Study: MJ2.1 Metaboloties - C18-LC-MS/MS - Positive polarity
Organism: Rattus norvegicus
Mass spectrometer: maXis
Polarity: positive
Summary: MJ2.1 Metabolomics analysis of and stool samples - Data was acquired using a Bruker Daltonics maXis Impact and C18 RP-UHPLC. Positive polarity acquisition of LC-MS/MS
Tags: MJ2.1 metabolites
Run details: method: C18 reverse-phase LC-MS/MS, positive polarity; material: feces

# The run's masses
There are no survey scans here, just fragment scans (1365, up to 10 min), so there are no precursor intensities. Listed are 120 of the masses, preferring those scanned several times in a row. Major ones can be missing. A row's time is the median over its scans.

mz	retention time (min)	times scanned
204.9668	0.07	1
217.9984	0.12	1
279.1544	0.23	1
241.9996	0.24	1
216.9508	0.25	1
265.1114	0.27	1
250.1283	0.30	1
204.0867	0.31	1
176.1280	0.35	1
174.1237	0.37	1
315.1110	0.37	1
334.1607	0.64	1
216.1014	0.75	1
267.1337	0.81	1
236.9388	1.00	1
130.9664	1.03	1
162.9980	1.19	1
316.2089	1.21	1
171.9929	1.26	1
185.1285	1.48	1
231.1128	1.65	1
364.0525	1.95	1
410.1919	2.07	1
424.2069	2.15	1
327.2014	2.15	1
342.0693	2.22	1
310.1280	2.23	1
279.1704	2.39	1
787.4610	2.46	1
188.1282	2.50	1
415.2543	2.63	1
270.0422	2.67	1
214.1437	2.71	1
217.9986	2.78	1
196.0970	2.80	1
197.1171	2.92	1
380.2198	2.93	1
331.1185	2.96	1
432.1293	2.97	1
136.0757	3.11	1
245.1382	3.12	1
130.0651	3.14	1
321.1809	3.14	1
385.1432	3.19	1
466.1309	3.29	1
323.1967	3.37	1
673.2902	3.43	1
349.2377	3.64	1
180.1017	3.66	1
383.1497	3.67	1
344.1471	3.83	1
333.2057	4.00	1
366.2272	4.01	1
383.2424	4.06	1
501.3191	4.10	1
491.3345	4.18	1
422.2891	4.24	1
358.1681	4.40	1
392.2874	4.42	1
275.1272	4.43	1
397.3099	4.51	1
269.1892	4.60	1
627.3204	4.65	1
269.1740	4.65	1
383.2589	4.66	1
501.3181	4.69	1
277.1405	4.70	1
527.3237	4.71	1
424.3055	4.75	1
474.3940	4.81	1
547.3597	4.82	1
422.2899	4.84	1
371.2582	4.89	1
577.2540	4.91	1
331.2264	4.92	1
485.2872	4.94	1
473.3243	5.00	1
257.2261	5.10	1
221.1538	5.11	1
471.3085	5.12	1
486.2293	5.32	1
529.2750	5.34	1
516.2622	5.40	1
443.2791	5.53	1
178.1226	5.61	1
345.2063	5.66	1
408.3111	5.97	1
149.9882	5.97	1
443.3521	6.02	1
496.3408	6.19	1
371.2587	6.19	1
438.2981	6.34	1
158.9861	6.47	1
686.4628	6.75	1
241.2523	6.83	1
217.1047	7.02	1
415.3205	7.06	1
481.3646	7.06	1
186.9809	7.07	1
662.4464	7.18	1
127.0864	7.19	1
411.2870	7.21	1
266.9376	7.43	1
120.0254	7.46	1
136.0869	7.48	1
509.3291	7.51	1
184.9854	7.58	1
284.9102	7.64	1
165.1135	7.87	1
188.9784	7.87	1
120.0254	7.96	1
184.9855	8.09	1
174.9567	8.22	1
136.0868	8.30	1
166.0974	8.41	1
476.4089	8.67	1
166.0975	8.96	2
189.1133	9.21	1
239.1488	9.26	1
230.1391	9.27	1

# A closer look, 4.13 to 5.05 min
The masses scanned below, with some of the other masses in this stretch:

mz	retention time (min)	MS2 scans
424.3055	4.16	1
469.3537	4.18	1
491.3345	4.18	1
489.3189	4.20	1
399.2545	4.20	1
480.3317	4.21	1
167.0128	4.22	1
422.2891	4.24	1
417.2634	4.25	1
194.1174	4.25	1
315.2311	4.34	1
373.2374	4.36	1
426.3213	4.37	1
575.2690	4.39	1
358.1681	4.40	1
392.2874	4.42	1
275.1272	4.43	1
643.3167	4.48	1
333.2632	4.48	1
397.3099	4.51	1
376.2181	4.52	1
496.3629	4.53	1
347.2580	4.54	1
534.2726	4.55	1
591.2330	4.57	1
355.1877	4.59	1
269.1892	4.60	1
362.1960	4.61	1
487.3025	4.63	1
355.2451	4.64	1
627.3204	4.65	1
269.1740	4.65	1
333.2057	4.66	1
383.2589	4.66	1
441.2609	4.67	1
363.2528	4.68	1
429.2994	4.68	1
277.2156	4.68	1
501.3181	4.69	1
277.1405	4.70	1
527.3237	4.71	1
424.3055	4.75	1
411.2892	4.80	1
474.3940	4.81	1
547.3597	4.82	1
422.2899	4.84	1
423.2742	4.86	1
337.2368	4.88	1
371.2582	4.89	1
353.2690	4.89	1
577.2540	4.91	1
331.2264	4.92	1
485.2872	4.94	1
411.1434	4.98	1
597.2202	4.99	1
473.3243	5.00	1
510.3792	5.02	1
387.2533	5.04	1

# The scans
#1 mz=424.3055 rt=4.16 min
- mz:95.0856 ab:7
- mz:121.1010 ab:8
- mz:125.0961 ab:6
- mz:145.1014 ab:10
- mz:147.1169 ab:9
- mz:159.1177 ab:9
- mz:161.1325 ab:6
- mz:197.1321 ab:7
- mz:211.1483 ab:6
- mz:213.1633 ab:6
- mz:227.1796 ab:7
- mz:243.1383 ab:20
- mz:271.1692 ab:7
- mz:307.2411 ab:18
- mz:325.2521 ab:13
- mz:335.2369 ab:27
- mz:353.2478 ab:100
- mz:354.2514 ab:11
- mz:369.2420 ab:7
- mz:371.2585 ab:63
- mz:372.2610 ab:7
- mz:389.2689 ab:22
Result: [M+NH4]+ of C24H38O5; probably CC(CCC(=O)O)C1CCC2C3C(=O)C(O)C4CC(O)CCC4(C)C3CCC12C or a near isomer.
Assigned peaks: 389.2689 C24H37O4+ loss of H2O + NH3 | 371.2585 C24H35O3+ loss of 2 H2O + NH3 | 353.2478 C24H33O2+ | 335.2369 C24H31O+ | 325.2521 C23H33O+ | 307.2411 C23H31+ | 227.1796 C17H23+ | 213.1633 C16H21+ | 211.1483 C16H19+ | 197.1321 C15H17+ | 161.1325 C12H17+ | 159.1177 C12H15+ | 147.1169 C11H15+ | 145.1014 C11H13+ | 125.0961 C8H13O+ | 121.1010 C9H13+ | 95.0856 C7H11+
Possible structures for C24H38O5 [M+NH4]+ (probability): CC(CCC(=O)O)C1CCC2C3C(=O)C(O)C4CC(O)CCC4(C)C3CCC12C: 14% | something else: 86%

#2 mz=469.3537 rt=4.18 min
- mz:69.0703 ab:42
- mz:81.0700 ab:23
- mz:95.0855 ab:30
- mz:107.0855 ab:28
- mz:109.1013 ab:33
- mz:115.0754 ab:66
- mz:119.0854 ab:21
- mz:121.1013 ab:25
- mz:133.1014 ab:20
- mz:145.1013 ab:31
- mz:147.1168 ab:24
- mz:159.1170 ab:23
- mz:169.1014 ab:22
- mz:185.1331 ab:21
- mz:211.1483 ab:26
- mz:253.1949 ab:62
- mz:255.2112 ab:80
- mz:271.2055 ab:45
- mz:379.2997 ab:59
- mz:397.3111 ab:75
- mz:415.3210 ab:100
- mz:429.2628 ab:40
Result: Ion C27H49O6+, likely [M+H]+ of C27H48O6; structure open. Class: Steroids and steroid derivatives. This scan alone may not settle the call.
Assigned peaks: 415.3210 C27H43O3+ loss of 3 H2O | 397.3111 C27H41O2+ | 379.2997 C27H39O+ | 255.2112 C19H27+ | 253.1949 C19H25+ | 211.1483 C16H19+ | 185.1331 C14H17+ | 169.1014 C13H13+ | 159.1170 C12H15+ | 147.1168 C11H15+ | 145.1013 C11H13+ | 133.1014 C10H13+ | 121.1013 C9H13+ | 119.0854 C9H11+ | 115.0754 C6H11O2+ | 109.1013 C8H13+ | 107.0855 C8H11+ | 95.0855 C7H11+ | 81.0700 C6H9+ | 69.0703 C5H9+

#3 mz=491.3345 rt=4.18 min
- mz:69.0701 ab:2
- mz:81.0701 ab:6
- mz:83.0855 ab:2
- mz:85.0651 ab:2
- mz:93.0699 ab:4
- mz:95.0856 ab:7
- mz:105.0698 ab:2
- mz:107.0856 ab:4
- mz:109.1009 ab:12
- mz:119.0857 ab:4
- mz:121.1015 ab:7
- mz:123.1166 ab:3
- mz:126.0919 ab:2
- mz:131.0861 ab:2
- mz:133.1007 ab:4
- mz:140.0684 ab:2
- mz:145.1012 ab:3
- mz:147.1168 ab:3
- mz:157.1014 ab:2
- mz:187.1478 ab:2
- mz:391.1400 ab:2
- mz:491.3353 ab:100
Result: Comes out with scan 2, and together they fit one molecule, C27H48O6, as [M+H]+ there and [M+Na]+ here. So this ion is probably C27H48NaO6+.
Assigned peaks: 491.3353 precursor | 187.1478 C14H19+ | 157.1014 C12H13+ | 147.1168 C11H15+ | 145.1012 C11H13+ | 133.1007 C10H13+ | 131.0861 C10H11+ | 123.1166 C9H15+ | 121.1015 C9H13+ | 119.0857 C9H11+ | 109.1009 C8H13+ | 107.0856 C8H11+ | 105.0698 C8H9+ | 95.0856 C7H11+ | 93.0699 C7H9+ | 85.0651 C5H9O+ | 83.0855 C6H11+ | 81.0701 C6H9+ | 69.0701 C5H9+

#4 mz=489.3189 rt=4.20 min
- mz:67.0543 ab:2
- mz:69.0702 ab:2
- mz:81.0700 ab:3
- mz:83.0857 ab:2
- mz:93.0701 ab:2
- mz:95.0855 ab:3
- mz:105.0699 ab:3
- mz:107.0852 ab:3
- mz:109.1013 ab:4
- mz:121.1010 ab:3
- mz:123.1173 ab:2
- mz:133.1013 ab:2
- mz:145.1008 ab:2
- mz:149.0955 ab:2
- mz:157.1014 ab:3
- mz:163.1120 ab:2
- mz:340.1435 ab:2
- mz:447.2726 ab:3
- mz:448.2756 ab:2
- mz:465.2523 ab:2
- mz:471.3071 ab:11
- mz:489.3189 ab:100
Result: Ion C27H46NaO6+, likely [M+Na]+ of C27H46O6; structure open.
Assigned peaks: 489.3189 precursor | 471.3071 C27H44NaO5+ loss of H2O | 447.2726 C24H40NaO6+ loss of C3H6 | 163.1120 C11H15O+ | 157.1014 C12H13+ | 149.0955 C10H13O+ | 145.1008 C11H13+ | 133.1013 C10H13+ | 123.1173 C9H15+ | 121.1010 C9H13+ | 109.1013 C8H13+ | 107.0852 C8H11+ | 105.0699 C8H9+ | 95.0855 C7H11+ | 93.0701 C7H9+ | 83.0857 C6H11+ | 81.0700 C6H9+ | 69.0702 C5H9+ | 67.0543 C5H7+

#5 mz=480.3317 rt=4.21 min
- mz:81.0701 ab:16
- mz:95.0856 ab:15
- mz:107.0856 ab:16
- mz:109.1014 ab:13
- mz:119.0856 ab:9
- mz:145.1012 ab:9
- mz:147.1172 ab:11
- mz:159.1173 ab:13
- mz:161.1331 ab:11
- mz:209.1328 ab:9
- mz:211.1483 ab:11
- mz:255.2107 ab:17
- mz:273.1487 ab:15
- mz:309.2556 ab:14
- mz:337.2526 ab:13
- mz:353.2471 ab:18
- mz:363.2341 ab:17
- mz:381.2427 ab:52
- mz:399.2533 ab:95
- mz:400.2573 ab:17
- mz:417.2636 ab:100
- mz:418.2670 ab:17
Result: Ion C27H46NO6+, likely [M+NH4]+ of C27H42O6; structure open.
Assigned peaks: 417.2636 C25H37O5+ | 399.2533 C25H35O4+ | 381.2427 C25H33O3+ | 353.2471 C24H33O2+ | 337.2526 C24H33O+ | 255.2107 C19H27+ | 211.1483 C16H19+ | 209.1328 C16H17+ | 161.1331 C12H17+ | 159.1173 C12H15+ | 147.1172 C11H15+ | 145.1012 C11H13+ | 119.0856 C9H11+ | 109.1014 C8H13+ | 107.0856 C8H11+ | 95.0856 C7H11+ | 81.0701 C6H9+

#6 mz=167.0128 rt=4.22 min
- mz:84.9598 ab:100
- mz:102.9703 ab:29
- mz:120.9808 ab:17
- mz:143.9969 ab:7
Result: Reads as inorganic or metal-containing ion.

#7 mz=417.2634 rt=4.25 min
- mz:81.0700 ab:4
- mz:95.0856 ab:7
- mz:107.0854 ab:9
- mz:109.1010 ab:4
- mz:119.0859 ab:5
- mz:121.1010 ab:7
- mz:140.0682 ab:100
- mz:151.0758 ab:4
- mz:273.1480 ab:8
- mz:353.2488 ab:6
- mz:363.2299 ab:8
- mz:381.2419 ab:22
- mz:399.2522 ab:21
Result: Composition C25H37O5+; not identified further. Much of the strong signal is not assigned to this ion.

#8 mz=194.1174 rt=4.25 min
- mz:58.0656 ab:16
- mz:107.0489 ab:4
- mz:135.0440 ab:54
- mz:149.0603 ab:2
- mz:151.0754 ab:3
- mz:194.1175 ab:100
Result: Tentatively (4-carboxyphenyl)methyl-trimethylazanium, C[N+](C)(C)Cc1ccc(C(=O)O)cc1 (C11H16NO2, [M]+).
Assigned peaks: 194.1175 precursor | 151.0754 C9H11O2+ loss of C2H5N | 135.0440 C8H7O2+ loss of C3H9N | 107.0489 C7H7O+ loss of C4H9NO | 58.0656 C3H8N+
Possible structures for C11H16NO2 [M]+ (probability): (4-carboxyphenyl)methyl-trimethylazanium, C[N+](C)(C)Cc1ccc(C(=O)O)cc1: 57% | (3-carboxyphenyl)methyl-trimethylazanium, C[N+](C)(C)Cc1cccc(C(=O)O)c1: 6% | something else: 37%

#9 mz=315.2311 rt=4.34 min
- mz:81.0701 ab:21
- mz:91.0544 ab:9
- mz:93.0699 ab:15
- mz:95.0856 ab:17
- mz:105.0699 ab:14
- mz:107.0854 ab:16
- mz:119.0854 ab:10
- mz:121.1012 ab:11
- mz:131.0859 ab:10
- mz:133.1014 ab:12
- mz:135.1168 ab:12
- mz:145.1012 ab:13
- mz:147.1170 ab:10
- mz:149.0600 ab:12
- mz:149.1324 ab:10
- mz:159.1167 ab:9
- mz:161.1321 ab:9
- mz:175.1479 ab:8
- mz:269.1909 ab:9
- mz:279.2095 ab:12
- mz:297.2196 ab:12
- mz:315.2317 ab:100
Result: Composition C21H31O2+; not identified further.
Assigned peaks: 315.2317 precursor | 279.2095 C21H27+ loss of 2 H2O | 269.1909 C19H25O+ loss of C2H6O | 175.1479 C13H19+ | 161.1321 C12H17+ | 159.1167 C12H15+ | 149.1324 C11H17+ | 149.0600 C9H9O2+ | 147.1170 C11H15+ | 145.1012 C11H13+ | 135.1168 C10H15+ | 133.1014 C10H13+ | 131.0859 C10H11+ | 121.1012 C9H13+ | 119.0854 C9H11+ | 107.0854 C8H11+ | 105.0699 C8H9+ | 95.0856 C7H11+ | 93.0699 C7H9+ | 91.0544 C7H7+ | 81.0701 C6H9+

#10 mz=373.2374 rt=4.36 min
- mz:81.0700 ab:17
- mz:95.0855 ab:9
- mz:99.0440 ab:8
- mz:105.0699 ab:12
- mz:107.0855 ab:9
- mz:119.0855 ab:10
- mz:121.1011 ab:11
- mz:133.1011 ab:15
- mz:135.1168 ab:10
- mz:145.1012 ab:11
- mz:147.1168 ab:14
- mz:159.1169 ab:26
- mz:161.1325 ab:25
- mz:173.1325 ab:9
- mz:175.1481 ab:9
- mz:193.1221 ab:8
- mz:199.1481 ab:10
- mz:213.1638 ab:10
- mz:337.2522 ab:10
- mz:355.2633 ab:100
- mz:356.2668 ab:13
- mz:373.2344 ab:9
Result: Tentative composition C21H34NaO4+.
Assigned peaks: 373.2344 precursor | 213.1638 C16H21+ | 199.1481 C15H19+ | 193.1221 C12H17O2+ | 175.1481 C13H19+ | 173.1325 C13H17+ | 161.1325 C12H17+ | 159.1169 C12H15+ | 147.1168 C11H15+ | 145.1012 C11H13+ | 135.1168 C10H15+ | 133.1011 C10H13+ | 121.1011 C9H13+ | 119.0855 C9H11+ | 107.0855 C8H11+ | 105.0699 C8H9+ | 99.0440 C5H7O2+ | 95.0855 C7H11+ | 81.0700 C6H9+
Possible structures for C21H34O4 [M+Na]+ (probability): Tetrahydrocorticosterone, CC12CC(O)C3C(CCC4CC(O)CCC43C)C1CCC2C(=O)CO: 38% | something else: 62%

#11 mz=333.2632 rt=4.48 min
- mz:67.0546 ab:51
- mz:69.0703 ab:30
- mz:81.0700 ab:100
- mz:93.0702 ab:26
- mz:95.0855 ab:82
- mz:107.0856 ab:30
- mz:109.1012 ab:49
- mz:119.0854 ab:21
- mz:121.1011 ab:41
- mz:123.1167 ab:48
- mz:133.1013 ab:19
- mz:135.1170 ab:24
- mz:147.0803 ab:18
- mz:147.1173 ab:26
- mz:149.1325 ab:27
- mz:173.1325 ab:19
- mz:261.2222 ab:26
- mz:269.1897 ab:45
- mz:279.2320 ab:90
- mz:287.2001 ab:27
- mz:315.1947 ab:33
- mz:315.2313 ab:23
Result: Ion C18H37O5+, likely [M+H]+ of C18H36O5; structure open.
Assigned peaks: 279.2320 C18H31O2+ loss of 3 H2O | 261.2222 C18H29O+ | 173.1325 C13H17+ | 149.1325 C11H17+ | 147.1173 C11H15+ | 147.0803 C10H11O+ | 135.1170 C10H15+ | 133.1013 C10H13+ | 123.1167 C9H15+ | 121.1011 C9H13+ | 119.0854 C9H11+ | 109.1012 C8H13+ | 107.0856 C8H11+ | 95.0855 C7H11+ | 93.0702 C7H9+ | 81.0700 C6H9+ | 69.0703 C5H9+ | 67.0546 C5H7+

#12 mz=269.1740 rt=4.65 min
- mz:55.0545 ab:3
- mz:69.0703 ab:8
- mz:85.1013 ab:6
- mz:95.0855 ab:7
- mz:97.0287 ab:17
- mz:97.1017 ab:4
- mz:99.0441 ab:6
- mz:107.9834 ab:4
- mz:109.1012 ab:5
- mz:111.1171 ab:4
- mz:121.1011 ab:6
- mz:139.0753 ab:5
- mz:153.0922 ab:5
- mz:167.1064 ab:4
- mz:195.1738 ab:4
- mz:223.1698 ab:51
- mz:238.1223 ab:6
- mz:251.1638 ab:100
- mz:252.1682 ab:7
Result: Ion C15H25O4+, likely [M+H]+ of C15H24O4; structure open.
Assigned peaks: 251.1638 C15H23O3+ loss of H2O | 223.1698 C14H23O2+ loss of CH2O2 | 195.1738 C13H23O+ loss of C2H2O3 | 167.1064 C10H15O2+ | 139.0753 C8H11O2+ | 121.1011 C9H13+ | 109.1012 C8H13+ | 99.0441 C5H7O2+ | 97.1017 C7H13+ | 97.0287 C5H5O2+ | 95.0855 C7H11+ | 85.1013 C6H13+ | 69.0703 C5H9+

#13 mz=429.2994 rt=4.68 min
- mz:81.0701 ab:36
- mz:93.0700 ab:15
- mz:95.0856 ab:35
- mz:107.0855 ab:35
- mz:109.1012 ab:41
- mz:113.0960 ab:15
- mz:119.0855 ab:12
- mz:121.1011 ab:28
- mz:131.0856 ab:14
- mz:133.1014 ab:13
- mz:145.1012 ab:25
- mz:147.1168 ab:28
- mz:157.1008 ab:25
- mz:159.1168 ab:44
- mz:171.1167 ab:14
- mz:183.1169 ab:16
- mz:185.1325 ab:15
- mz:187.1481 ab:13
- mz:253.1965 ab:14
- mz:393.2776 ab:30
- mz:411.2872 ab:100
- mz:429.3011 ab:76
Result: Level 3: related to the [M+H-2H2O]+ ion of Muricholic acid, CC(CCC(=O)O)C1CCC2C3C(O)C(O)C4CC(O)CCC4(C)C3CCC12C, with +C3H4O (+56.0262 Da). 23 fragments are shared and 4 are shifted. That gives C27H41O4+. The formula is firmer than the structure.
Assigned peaks: 429.3011 precursor | 411.2872 C27H39O3+ loss of H2O | 393.2776 C27H37O2+ loss of 2 H2O | 187.1481 C14H19+ | 185.1325 C14H17+ | 159.1168 C12H15+ | 157.1008 C12H13+ | 147.1168 C11H15+ | 145.1012 C11H13+ | 133.1014 C10H13+ | 131.0856 C10H11+ | 121.1011 C9H13+ | 119.0855 C9H11+ | 109.1012 C8H13+ | 107.0855 C8H11+ | 95.0856 C7H11+ | 93.0700 C7H9+ | 81.0701 C6H9+

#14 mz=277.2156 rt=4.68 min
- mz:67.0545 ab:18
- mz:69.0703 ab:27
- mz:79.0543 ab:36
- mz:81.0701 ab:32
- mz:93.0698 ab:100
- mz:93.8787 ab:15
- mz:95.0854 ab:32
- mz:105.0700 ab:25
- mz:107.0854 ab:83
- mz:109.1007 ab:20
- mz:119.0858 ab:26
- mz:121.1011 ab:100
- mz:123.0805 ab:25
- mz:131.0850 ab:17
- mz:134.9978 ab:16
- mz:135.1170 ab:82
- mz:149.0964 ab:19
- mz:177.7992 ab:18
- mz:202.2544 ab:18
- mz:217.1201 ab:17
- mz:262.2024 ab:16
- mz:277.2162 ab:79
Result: Composition C18H29O2+; not identified further. Class: Fatty Acyls.
Assigned peaks: 277.2162 precursor | 149.0964 C10H13O+ | 135.1170 C10H15+ | 131.0850 C10H11+ | 123.0805 C8H11O+ | 121.1011 C9H13+ | 119.0858 C9H11+ | 109.1007 C8H13+ | 107.0854 C8H11+ | 105.0700 C8H9+ | 95.0854 C7H11+ | 93.0698 C7H9+ | 81.0701 C6H9+ | 79.0543 C6H7+ | 69.0703 C5H9+ | 67.0545 C5H7+

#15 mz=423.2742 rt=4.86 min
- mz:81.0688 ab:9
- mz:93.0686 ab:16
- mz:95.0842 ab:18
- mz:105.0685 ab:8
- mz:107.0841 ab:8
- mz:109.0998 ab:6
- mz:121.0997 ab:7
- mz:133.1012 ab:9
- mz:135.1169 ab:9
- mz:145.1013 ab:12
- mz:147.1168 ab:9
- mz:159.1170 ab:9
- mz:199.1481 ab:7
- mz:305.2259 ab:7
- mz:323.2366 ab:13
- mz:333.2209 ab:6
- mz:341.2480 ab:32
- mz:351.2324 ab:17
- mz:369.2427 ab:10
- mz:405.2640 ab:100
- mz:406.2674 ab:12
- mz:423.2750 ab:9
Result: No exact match. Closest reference: 12-Ketolithocholic acid, CC(CCC(=O)O)C1CCC2C3CCC4CC(O)CCC4(C)C3CC(=O)C12C ([M+H]+ 391.2843), shifted by +31.9898 (+O2). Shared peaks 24, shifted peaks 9. Formula C24H38O6, [M+H]+. The formula is firmer than the structure.
Assigned peaks: 423.2750 precursor | 405.2640 C24H37O5+ loss of H2O | 369.2427 C24H33O3+ loss of 3 H2O | 351.2324 C24H31O2+ | 341.2480 C23H33O2+ | 199.1481 C15H19+ | 159.1170 C12H15+ | 147.1168 C11H15+ | 145.1013 C11H13+ | 135.1169 C10H15+ | 133.1012 C10H13+

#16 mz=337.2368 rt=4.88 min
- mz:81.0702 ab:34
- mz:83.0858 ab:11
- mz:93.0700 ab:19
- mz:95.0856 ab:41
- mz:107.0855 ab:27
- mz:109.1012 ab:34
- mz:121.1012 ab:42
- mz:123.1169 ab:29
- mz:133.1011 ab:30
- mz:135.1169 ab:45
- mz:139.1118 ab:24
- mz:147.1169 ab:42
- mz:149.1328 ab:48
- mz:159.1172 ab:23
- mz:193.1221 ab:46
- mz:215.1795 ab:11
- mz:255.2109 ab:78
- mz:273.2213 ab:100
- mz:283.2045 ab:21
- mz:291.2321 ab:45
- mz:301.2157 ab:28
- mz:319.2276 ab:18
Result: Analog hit: 1-Naphthalenepentanoic acid, decahydro-5-(methoxycarbonyl)-beta,5,8a-trimethyl-2-methylene- | C=C1CCC2C(C)(C(=O)OC)CCCC2(C)C1CCC(C)CC(=O)O | [M+H]+ | delta -14.0157 | -CH2. (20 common, 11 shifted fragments) Formula C20H32O4, [M+H]+. Most simply one CH2 fewer (demethylated form or lower homolog), position undetermined. The scaffold is a hypothesis.
Assigned peaks: 319.2276 C20H31O3+ loss of H2O | 301.2157 C20H29O2+ loss of 2 H2O | 291.2321 C19H31O2+ loss of CH2O2 | 283.2045 C20H27O+ loss of 3 H2O | 273.2213 C19H29O+ loss of CH2O2 + H2O | 255.2109 C19H27+ | 193.1221 C12H17O2+ | 159.1172 C12H15+ | 149.1328 C11H17+ | 147.1169 C11H15+ | 139.1118 C9H15O+ | 135.1169 C10H15+ | 133.1011 C10H13+ | 123.1169 C9H15+ | 121.1012 C9H13+ | 109.1012 C8H13+ | 107.0855 C8H11+ | 95.0856 C7H11+ | 93.0700 C7H9+ | 83.0858 C6H11+ | 81.0702 C6H9+

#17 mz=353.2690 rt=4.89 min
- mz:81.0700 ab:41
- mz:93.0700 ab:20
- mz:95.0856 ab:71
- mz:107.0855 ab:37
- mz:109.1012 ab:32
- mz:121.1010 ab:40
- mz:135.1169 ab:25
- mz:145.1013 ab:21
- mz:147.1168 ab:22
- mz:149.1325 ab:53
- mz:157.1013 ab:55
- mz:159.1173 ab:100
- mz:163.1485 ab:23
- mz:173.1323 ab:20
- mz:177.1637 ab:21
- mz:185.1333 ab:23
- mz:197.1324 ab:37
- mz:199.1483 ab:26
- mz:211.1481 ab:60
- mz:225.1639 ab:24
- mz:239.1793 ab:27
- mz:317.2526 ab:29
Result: Ion C21H37O4+, likely [M+H]+ of C21H36O4; structure open.
Assigned peaks: 239.1793 C18H23+ | 185.1333 C14H17+ | 177.1637 C13H21+ | 173.1323 C13H17+ | 163.1485 C12H19+ | 159.1173 C12H15+ | 157.1013 C12H13+ | 149.1325 C11H17+ | 147.1168 C11H15+ | 145.1013 C11H13+ | 135.1169 C10H15+ | 121.1010 C9H13+ | 109.1012 C8H13+ | 107.0855 C8H11+ | 95.0856 C7H11+ | 93.0700 C7H9+ | 81.0700 C6H9+

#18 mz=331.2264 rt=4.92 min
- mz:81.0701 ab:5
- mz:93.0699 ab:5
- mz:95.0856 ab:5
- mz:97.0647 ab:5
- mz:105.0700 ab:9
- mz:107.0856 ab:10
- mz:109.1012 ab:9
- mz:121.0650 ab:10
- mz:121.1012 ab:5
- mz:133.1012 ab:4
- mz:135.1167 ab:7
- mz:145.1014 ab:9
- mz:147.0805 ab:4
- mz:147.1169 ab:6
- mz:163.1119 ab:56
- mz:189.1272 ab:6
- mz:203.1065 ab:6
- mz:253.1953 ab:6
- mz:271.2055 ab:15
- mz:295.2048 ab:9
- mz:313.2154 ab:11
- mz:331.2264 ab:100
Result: Ion C21H31O3+, likely [M+H]+ of C21H30O3; structure open.
Assigned peaks: 331.2264 precursor | 313.2154 C21H29O2+ loss of H2O | 295.2048 C21H27O+ loss of 2 H2O | 271.2055 C19H27O+ loss of C2H4O2 | 253.1953 C19H25+ loss of C2H6O3 | 203.1065 C13H15O2+ | 189.1272 C13H17O+ | 163.1119 C11H15O+ | 147.1169 C11H15+ | 147.0805 C10H11O+ | 145.1014 C11H13+ | 135.1167 C10H15+ | 133.1012 C10H13+ | 121.1012 C9H13+ | 121.0650 C8H9O+ | 109.1012 C8H13+ | 107.0856 C8H11+ | 105.0700 C8H9+ | 97.0647 C6H9O+ | 95.0856 C7H11+ | 93.0699 C7H9+ | 81.0701 C6H9+
Possible structures (probability): CC(=O)C1(O)CCC2C3CCC4CC(O)CCC4(C)C3C(=O)CC21C as [M+H-H2O]+: 18% | CC(=O)OC1CCC2C3C(=O)C=C4CCCCC4(C)C3CCC12C as [M+H]+: 16% | COC(=O)C1(C)CCCC2(C)C3CC4C(=O)CC3(C=C4C)CCC12 as [M+H]+: 10% | CC12CCC(=O)CC1=CCC1C2C(=O)CC2(C)C(CCO)CCC12 as [M+H]+: 4% | CC(=O)OC1CCC2(C)C3=CC(=O)C4(C)CCCC4C3CCC2C1 as [M+H]+: 3% | something else: 49%

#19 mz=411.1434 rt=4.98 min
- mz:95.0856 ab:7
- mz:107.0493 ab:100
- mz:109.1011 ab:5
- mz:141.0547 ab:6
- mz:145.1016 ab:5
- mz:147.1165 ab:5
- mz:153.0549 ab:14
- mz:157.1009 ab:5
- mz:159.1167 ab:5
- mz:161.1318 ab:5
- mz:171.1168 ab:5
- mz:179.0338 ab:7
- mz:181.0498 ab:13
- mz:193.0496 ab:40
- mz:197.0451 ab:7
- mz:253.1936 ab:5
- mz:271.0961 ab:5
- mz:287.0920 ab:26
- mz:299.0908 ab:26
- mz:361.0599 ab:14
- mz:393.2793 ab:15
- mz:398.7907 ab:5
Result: Ion C23H23O7+, likely [M+H]+ of C23H22O7; structure open.
Assigned peaks: 299.0908 C17H15O5+ | 287.0920 C16H15O5+ | 271.0961 C16H15O4+ | 197.0451 C9H9O5+ | 193.0496 C10H9O4+ | 181.0498 C9H9O4+ | 179.0338 C9H7O4+ | 171.1168 C13H15+ | 161.1318 C12H17+ | 159.1167 C12H15+ | 157.1009 C12H13+ | 153.0549 C8H9O3+ | 147.1165 C11H15+ | 145.1016 C11H13+ | 141.0547 C7H9O3+ | 109.1011 C8H13+ | 107.0493 C7H7O+ | 95.0856 C7H11+
Possible structures for C23H22O7 [M+H]+ (probability): COc1cc(O)c(Cc2ccccc2O)c(O)c1C(=O)C(O)Cc1ccc(O)cc1 (in silico): 15% | something else: 85%

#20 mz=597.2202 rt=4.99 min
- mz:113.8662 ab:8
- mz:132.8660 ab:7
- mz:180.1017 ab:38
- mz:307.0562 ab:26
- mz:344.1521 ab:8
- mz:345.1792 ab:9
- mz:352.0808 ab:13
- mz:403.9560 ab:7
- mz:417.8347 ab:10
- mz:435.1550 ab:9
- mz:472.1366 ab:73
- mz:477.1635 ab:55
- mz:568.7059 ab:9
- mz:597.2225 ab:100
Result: Ion C32H32F3N2O6+; neutral C32H31F3N2O6, RDBE 17; structure open.
Assigned peaks: 597.2225 precursor | 472.1366 C25H21F3NO5+ | 180.1017 C10H14NO2+

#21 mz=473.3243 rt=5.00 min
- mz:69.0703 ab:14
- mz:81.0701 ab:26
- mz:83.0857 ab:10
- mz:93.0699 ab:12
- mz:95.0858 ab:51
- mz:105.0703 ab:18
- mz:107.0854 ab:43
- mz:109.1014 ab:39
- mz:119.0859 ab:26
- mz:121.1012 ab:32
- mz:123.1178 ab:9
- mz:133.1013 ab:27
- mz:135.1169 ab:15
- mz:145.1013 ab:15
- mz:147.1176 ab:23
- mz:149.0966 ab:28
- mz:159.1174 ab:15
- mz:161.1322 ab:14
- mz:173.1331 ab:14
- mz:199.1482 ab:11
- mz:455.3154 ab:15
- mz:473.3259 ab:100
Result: Composition C29H45O5+; not identified further.
Assigned peaks: 473.3259 precursor | 455.3154 C29H43O4+ loss of H2O | 199.1482 C15H19+ | 173.1331 C13H17+ | 161.1322 C12H17+ | 159.1174 C12H15+ | 149.0966 C10H13O+ | 147.1176 C11H15+ | 145.1013 C11H13+ | 135.1169 C10H15+ | 133.1013 C10H13+ | 123.1178 C9H15+ | 121.1012 C9H13+ | 119.0859 C9H11+ | 109.1014 C8H13+ | 107.0854 C8H11+ | 105.0703 C8H9+ | 95.0858 C7H11+ | 93.0699 C7H9+ | 83.0857 C6H11+ | 81.0701 C6H9+ | 69.0703 C5H9+

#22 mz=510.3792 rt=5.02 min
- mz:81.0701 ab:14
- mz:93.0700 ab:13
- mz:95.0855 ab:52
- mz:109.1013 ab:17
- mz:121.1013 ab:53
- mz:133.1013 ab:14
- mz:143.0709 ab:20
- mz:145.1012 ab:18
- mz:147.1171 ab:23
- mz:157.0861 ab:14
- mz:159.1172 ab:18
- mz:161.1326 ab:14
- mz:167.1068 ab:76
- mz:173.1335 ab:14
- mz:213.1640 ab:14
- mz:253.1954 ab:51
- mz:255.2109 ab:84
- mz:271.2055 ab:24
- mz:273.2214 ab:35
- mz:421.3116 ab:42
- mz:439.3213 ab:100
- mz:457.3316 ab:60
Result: Ion C29H52NO6+, likely [M+NH4]+ of C29H48O6; structure open. Class: Steroids and steroid derivatives.
Assigned peaks: 457.3316 C29H45O4+ loss of 2 H2O + NH3 | 439.3213 C29H43O3+ | 421.3116 C29H41O2+ | 273.2214 C19H29O+ | 271.2055 C19H27O+ | 255.2109 C19H27+ | 253.1954 C19H25+ | 213.1640 C16H21+ | 173.1335 C13H17+ | 167.1068 C10H15O2+ | 161.1326 C12H17+ | 159.1172 C12H15+ | 157.0861 C8H13O3+ | 147.1171 C11H15+ | 145.1012 C11H13+ | 143.0709 C7H11O3+ | 133.1013 C10H13+ | 121.1013 C9H13+ | 109.1013 C8H13+ | 95.0855 C7H11+ | 93.0700 C7H9+ | 81.0701 C6H9+

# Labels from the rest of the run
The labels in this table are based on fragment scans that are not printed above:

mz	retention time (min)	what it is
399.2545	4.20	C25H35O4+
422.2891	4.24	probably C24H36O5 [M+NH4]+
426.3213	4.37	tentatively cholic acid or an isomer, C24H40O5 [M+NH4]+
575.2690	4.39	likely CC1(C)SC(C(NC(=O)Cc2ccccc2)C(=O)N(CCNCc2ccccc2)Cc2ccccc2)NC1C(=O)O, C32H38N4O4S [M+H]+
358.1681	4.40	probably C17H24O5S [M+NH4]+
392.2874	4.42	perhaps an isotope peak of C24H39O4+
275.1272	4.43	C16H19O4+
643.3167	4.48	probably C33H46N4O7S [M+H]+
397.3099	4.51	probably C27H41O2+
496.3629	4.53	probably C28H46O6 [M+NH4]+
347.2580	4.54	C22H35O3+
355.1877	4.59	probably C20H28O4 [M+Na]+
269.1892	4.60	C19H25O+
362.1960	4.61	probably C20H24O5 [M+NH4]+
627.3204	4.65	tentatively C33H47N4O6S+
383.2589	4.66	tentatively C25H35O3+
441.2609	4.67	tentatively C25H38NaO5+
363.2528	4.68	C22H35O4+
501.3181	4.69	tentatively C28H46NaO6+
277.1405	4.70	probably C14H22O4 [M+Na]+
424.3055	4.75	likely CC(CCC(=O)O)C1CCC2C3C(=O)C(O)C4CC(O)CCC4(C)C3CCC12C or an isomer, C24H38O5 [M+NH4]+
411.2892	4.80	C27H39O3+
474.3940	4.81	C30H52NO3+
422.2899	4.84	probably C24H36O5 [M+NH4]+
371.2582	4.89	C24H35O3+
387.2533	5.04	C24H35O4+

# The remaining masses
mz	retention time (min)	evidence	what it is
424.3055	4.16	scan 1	likely CC(CCC(=O)O)C1CCC2C3C(=O)C(O)C4CC(O)CCC4(C)C3CCC12C or an isomer, C24H38O5 [M+NH4]+
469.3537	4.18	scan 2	probably C27H48O6 [M+H]+
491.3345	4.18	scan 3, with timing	probably [M+Na]+ of the molecule that gives 469.3537 (C27H48O6)
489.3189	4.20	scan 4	probably C27H46O6 [M+Na]+
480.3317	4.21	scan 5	probably C27H42O6 [M+NH4]+
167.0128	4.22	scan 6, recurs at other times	probably an inorganic or metal-containing ion (perhaps background, or a peak's tail)
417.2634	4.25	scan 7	probably C25H37O5+ (the spectrum may be mixed)
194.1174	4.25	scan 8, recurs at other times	tentatively (4-carboxyphenyl)methyl-trimethylazanium, C11H16NO2 [M]+, usually a lab contaminant (perhaps background, or a peak's tail)
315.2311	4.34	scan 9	C21H31O2+
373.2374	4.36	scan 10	tentatively C21H34NaO4+
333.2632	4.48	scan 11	probably C18H36O5 [M+H]+
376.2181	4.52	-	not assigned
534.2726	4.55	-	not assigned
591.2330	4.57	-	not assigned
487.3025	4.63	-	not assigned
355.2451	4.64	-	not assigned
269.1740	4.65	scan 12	probably C15H24O4 [M+H]+
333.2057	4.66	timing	probably [M+H]+ of the molecule that gives 355.1877 (C20H28O4)
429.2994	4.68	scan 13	C27H41O4+
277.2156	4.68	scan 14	C18H29O2+
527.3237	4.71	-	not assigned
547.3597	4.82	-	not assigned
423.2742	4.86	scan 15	probably C24H38O6 [M+H]+
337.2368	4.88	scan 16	probably C20H32O4 [M+H]+
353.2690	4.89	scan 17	probably C21H36O4 [M+H]+
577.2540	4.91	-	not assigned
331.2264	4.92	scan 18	probably C21H30O3 [M+H]+
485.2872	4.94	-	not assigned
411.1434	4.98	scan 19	probably C23H22O7 [M+H]+
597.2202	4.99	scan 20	C32H32F3N2O6+
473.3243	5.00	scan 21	C29H45O5+
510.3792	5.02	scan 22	probably C29H48O6 [M+NH4]+

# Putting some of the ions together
- At 4.18 min, 2 masses probably come from one molecule, C27H48O6: 469.3537 [M+H]+ and 491.3345 [M+Na]+.
- At 4.59 min, 2 masses probably come from one molecule, C20H28O4: 355.1877 [M+Na]+ and 333.2057 [M+H]+.